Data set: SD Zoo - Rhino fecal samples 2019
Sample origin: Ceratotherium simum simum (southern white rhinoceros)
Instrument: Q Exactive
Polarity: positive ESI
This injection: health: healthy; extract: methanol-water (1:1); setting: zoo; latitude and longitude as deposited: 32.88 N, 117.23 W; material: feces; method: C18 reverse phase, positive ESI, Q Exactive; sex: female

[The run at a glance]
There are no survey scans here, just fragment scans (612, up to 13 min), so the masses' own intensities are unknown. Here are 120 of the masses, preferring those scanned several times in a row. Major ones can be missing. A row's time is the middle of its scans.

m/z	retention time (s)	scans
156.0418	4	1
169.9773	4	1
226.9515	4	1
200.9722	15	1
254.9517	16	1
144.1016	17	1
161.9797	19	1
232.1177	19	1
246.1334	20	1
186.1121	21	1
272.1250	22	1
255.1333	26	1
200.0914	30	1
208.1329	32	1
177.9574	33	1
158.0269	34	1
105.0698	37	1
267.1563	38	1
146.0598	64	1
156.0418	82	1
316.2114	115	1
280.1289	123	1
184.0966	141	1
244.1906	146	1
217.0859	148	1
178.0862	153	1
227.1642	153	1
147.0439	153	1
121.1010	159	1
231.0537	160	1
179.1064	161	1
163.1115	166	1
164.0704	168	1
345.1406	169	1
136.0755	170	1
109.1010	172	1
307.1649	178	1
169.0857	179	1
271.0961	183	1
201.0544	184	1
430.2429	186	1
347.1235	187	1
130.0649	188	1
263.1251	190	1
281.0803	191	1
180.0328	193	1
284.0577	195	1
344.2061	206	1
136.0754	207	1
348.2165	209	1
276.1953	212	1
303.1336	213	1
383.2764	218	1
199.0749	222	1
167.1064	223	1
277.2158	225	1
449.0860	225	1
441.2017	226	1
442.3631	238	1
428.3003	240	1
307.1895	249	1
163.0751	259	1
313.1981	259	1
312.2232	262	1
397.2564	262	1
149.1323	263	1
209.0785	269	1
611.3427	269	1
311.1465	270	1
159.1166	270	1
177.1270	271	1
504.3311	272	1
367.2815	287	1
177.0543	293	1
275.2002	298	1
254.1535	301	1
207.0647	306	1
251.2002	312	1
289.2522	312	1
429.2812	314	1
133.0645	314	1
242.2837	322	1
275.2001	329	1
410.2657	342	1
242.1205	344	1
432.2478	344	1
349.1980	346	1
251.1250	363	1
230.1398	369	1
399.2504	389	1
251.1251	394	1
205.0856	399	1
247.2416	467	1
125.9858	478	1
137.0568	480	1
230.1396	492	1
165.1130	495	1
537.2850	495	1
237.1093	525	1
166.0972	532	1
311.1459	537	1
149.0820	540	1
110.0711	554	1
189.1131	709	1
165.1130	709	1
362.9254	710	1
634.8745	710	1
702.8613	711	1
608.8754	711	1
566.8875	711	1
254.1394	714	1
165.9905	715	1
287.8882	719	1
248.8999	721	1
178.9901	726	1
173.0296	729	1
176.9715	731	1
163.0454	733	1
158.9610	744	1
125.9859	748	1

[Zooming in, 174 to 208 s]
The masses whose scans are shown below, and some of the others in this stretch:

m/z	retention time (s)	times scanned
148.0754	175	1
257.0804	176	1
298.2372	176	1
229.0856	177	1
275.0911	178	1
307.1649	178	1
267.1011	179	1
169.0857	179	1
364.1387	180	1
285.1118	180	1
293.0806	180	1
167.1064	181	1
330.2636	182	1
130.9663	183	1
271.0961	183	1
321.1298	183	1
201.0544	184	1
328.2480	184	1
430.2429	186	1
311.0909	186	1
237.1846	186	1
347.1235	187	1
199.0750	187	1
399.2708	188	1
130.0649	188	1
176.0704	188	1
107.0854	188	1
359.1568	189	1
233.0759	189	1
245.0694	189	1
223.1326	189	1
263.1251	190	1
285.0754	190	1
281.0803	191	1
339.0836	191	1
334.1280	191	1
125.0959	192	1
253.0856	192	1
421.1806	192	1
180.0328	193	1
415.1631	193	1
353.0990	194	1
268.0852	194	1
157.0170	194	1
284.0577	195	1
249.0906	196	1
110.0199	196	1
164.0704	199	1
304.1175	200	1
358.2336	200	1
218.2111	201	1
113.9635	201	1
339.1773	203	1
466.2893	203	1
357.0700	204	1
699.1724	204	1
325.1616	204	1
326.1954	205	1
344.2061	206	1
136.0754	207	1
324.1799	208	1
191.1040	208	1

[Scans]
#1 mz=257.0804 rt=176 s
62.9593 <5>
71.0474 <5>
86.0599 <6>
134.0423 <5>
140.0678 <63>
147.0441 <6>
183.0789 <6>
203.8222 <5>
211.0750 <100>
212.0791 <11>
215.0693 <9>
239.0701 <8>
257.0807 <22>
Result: Neutral losses: CH2O2 to 211.0750. Composition C15H13O4+; not identified further. This scan alone may not settle the call. Estimated probability 0.95.
Possible structures for C15H12O4 [M+H]+ (probability): isoliquiritigenin, O=C(C=Cc1ccc(O)cc1)c1ccc(O)cc1O: 0.09; Demethyl medicarpin, Oc1ccc2c(c1)OC1c3ccc(O)cc3OCC21: 0.06; Liquiritigenin, O=C1CC(c2ccc(O)cc2)Oc2cc(O)ccc21: 0.03; not listed: 0.82

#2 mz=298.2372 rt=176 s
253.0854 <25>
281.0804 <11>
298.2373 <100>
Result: Tentative composition C17H32NO3+. This scan alone may not settle the call.

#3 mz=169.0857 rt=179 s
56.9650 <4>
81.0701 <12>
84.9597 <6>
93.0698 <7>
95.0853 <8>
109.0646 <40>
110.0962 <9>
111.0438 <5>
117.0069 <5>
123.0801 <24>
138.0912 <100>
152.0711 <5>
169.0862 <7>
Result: Neutral losses: CH2O2 to 123.0801, C2H4O2 to 109.0646. C9H13O3+; most likely C9H12O3 as [M+H]+. No structure assigned. Some main peaks are unassigned, so the spectrum may be mixed.

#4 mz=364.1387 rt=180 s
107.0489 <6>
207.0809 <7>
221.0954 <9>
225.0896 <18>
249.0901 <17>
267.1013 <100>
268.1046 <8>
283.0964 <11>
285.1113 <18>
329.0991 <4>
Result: C18H22NO7+; most likely C18H18O7 as [M+NH4]+. No structure assigned. This scan alone may not settle the call. Estimated probability 0.88.
Possible structures for C18H18O7 [M+NH4]+ (probability): Inumakilactone B, C=CC1OC(=O)C=C2C3(C)C4OC4C(O)C4(C)C(=O)OC(C43)C3OC213: 0.10; Icacenone, O=C1CC2C(CC3OC(=O)C4C3C23COC4(O)C(O)C3)c2occc21: 0.03; O=C(O)CCCC1=C(CCCC(=O)O)C(=O)c2c(O)cccc2C1=O: 0.03; not listed: 0.84

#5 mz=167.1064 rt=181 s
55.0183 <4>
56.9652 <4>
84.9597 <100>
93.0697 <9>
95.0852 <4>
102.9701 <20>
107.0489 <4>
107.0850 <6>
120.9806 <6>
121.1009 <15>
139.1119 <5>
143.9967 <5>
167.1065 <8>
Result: Neutral losses: CH2O2 to 121.1009. Composition C10H15O2+; not identified further. Some main peaks are unassigned, so the spectrum may be mixed.

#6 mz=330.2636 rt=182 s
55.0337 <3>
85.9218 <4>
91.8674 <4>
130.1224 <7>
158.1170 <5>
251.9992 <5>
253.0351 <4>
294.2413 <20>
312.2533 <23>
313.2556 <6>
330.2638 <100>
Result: Neutral losses: H2O to 312.2533. Composition C18H36NO4+; not identified further.

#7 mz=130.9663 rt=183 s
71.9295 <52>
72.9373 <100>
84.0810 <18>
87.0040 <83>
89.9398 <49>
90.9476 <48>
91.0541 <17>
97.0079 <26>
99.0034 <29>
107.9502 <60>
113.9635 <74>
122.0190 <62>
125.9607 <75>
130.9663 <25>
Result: Probably not a sample metabolite as such: iron adduct ion, FeC2H5NO2+. Estimated probability 0.97.

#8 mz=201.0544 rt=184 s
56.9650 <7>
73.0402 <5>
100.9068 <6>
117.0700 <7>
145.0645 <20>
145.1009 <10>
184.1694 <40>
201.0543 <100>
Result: Tentative composition C12H9O3+.

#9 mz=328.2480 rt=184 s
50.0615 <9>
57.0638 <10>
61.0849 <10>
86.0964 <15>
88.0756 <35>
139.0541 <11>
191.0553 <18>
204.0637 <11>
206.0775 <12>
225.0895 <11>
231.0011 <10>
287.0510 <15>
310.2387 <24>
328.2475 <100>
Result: Neutral losses: H2O to 310.2387. Fragment formulas: 139.0541 C11H7+, 88.0756 C4H10NO+, 86.0964 C5H12N+. Tentative composition C18H34NO4+.

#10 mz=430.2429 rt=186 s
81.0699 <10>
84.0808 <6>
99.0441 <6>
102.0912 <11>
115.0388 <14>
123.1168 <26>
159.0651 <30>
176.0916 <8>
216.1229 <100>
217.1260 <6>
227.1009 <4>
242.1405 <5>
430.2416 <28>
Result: [M+H]+ of C21H35NO8, probably COC(=O)CCC(=O)OCCN1C(C)(C)CC(OC(=O)CCC(=O)OC)CC1(C)C. Estimated probability 0.78.
Possible structures for C21H35NO8 [M+H]+ (probability): COC(=O)CCC(=O)OCCN1C(C)(C)CC(OC(=O)CCC(=O)OC)CC1(C)C: 0.78; not listed: 0.22

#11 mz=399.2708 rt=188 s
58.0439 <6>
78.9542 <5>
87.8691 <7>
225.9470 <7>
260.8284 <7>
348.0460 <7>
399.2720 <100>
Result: Tentative composition C20H40NaO6+. This scan alone may not settle the call.

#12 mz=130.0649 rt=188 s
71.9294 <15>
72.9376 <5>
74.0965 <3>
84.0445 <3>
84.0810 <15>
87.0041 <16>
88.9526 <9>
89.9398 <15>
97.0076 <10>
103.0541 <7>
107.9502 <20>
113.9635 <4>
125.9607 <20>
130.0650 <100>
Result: Neutral losses: HCN to 103.0541. Tentative composition C9H8N+. Some main peaks are unassigned, so the spectrum may be mixed.

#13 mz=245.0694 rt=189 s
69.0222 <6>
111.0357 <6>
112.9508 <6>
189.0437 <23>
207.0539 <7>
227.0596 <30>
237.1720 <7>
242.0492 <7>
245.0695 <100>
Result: Likely metal adduct ion. Estimated probability 0.66.

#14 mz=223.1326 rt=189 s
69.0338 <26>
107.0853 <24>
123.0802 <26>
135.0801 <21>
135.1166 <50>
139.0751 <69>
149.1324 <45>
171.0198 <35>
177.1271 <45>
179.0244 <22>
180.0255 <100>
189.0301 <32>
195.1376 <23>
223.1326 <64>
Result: Neutral losses: CO to 195.1376, CH2O2 to 177.1271, C2H2O3 to 149.1324. Fragment formulas: 177.1271 C12H17O+, 149.1324 C11H17+, 139.0751 C8H11O2+, 135.1166 C10H15+. Composition C13H19O3+; not identified further. Estimated probability 1.00.

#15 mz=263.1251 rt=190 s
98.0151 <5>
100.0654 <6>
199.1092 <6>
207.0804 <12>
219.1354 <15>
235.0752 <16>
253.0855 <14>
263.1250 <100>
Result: Neutral losses: CO2 to 219.1354, CH2O2 + H2O to 199.1092. Tentative composition C13H20NaO4+. This scan alone may not settle the call.

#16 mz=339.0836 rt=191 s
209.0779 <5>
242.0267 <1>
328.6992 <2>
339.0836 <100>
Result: Tentative composition C17H16NaO6+. This scan alone may not settle the call.

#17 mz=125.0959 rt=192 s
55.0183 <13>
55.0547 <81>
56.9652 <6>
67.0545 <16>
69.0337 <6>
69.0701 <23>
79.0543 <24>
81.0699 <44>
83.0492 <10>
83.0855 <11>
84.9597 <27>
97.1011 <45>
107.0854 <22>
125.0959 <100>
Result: Neutral losses: H2O to 107.0854, CO to 97.1011, C2H2O to 83.0855, C2H6O to 79.0543. C8H13O+; most likely C8H12O as [M+H]+. No structure assigned. Estimated probability 0.79.

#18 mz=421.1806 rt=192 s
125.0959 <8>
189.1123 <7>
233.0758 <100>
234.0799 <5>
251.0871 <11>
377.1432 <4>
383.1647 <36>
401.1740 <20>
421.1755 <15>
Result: Neutral losses: HF to 401.1740. Small ions: 125.0959 C8H13O+.

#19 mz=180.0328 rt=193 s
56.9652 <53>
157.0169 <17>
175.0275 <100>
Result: Probably not a sample metabolite as such: calcium adduct ion, CaC7H10NO2+. Estimated probability 0.60.

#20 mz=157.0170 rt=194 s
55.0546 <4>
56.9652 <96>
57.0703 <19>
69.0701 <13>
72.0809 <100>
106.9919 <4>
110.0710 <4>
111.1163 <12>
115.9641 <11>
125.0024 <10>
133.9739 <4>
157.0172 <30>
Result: Likely inorganic or metal-containing ion. This scan alone may not settle the call. Estimated probability 0.78.

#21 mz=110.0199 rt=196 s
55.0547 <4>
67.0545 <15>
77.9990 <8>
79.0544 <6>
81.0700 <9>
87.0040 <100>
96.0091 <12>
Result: Likely inorganic or metal-containing ion. This scan alone may not settle the call. Estimated probability 0.90.

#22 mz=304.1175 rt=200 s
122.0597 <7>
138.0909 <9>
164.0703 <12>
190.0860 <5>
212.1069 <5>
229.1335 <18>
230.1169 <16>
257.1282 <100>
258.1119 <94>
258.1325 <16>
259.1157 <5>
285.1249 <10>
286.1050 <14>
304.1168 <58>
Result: Neutral losses: CH2O2 to 258.1119, C2H2O3 to 230.1169. Small ions: 138.0909 C8H12NO+, 122.0597 C7H8NO+.

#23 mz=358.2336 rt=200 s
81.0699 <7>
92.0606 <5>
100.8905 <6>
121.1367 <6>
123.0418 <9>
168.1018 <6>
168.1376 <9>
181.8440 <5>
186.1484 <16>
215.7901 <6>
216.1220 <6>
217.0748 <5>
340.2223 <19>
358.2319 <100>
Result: Neutral losses: H2O to 340.2223. Tentative composition C17H32N3O5+. This scan alone may not settle the call. Estimated probability 0.79.

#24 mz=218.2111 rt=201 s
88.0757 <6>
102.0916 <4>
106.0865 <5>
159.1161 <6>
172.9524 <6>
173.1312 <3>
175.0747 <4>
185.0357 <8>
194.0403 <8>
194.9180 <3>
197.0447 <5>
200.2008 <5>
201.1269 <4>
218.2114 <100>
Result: Neutral losses: H2O to 200.2008. Tentative composition C12H28NO2+.

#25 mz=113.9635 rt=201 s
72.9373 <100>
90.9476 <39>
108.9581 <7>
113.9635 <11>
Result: Probably not a sample metabolite as such: iron adduct ion, FeC2H4NO+. Estimated probability 0.97.

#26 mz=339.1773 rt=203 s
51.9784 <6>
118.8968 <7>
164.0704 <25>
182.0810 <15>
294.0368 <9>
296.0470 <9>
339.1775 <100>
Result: Tentative composition C16H28NaO6+. This scan alone may not settle the call.

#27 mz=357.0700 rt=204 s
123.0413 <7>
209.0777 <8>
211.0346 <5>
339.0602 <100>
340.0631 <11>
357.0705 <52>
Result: Neutral losses: H2O to 339.0602.

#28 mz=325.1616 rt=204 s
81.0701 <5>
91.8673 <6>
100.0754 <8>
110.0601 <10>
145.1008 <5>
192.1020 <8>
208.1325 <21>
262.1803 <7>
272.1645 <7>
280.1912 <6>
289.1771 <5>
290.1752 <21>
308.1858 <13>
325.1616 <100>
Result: Tentative composition C15H26NaO6+. This scan alone may not settle the call.

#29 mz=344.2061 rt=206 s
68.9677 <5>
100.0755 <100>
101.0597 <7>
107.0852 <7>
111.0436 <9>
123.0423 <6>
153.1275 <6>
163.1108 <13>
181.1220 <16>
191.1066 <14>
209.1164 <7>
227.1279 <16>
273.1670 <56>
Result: Assigned product ions: 181.1220 C11H17O2+, 100.0755 C5H10NO+. Tentative composition C17H30NO6+. Estimated probability 0.79.

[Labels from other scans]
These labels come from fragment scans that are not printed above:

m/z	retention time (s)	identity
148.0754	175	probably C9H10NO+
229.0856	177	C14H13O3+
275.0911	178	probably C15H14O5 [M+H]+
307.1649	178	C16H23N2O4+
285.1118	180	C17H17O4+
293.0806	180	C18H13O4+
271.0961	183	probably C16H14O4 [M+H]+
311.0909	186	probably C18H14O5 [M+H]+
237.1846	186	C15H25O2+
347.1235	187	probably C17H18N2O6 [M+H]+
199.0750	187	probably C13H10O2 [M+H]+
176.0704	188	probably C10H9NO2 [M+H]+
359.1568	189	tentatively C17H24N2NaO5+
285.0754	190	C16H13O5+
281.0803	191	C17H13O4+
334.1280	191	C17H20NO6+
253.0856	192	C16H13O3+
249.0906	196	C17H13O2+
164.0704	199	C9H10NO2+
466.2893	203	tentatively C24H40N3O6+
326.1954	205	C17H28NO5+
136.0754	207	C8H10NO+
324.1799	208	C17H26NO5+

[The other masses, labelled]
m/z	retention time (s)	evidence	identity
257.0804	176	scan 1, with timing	probably [M+H-H2O]+ of the molecule that gives 275.0911 (C15H14O5)
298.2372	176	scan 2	tentatively C17H32NO3+
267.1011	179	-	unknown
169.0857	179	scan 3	probably C9H12O3 [M+H]+ (the spectrum may be mixed)
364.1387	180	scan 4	probably C18H18O7 [M+NH4]+
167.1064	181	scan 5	probably C10H15O2+ (the spectrum may be mixed)
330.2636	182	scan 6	probably C18H36NO4+
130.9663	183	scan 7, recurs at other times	probably an iron adduct ion (perhaps background, or a peak's tail)
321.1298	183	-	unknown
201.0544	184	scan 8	tentatively C12H9O3+
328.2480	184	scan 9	tentatively C18H34NO4+
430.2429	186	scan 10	likely COC(=O)CCC(=O)OCCN1C(C)(C)CC(OC(=O)CCC(=O)OC)CC1(C)C, C21H35NO8 [M+H]+, usually a lab contaminant
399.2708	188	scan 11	tentatively C20H40NaO6+
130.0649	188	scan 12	tentatively C9H8N+ (the spectrum may be mixed)
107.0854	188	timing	probably [M+H-H2O]+ of the molecule that gives 125.0959 (C8H12O)
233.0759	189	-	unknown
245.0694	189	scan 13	probably a metal adduct ion
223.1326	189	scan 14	C13H19O3+
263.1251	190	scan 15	tentatively C13H20NaO4+
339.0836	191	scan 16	tentatively C17H16NaO6+
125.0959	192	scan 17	probably C8H12O [M+H]+
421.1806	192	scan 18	unknown
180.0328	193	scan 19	probably a calcium adduct ion
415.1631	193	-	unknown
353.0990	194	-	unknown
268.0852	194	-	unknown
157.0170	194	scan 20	probably an inorganic or metal-containing ion
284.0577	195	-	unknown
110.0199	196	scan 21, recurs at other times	probably an inorganic or metal-containing ion (perhaps background, or a peak's tail)
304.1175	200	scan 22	unknown
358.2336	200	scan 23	tentatively C17H32N3O5+
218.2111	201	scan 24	tentatively C12H28NO2+
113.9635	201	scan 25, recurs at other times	probably an iron adduct ion (perhaps background, or a peak's tail)
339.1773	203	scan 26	tentatively C16H28NaO6+
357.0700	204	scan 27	unknown
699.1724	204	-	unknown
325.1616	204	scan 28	tentatively C15H26NaO6+
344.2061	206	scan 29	tentatively C17H30NO6+
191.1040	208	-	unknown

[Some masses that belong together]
- At 178 s, 2 masses probably come from one molecule, C15H14O5: 275.0911 [M+H]+ and 257.0804 [M+H-H2O]+.
- At 192 s, 2 masses probably come from one molecule, C8H12O: 125.0959 [M+H]+ and 107.0854 [M+H-H2O]+.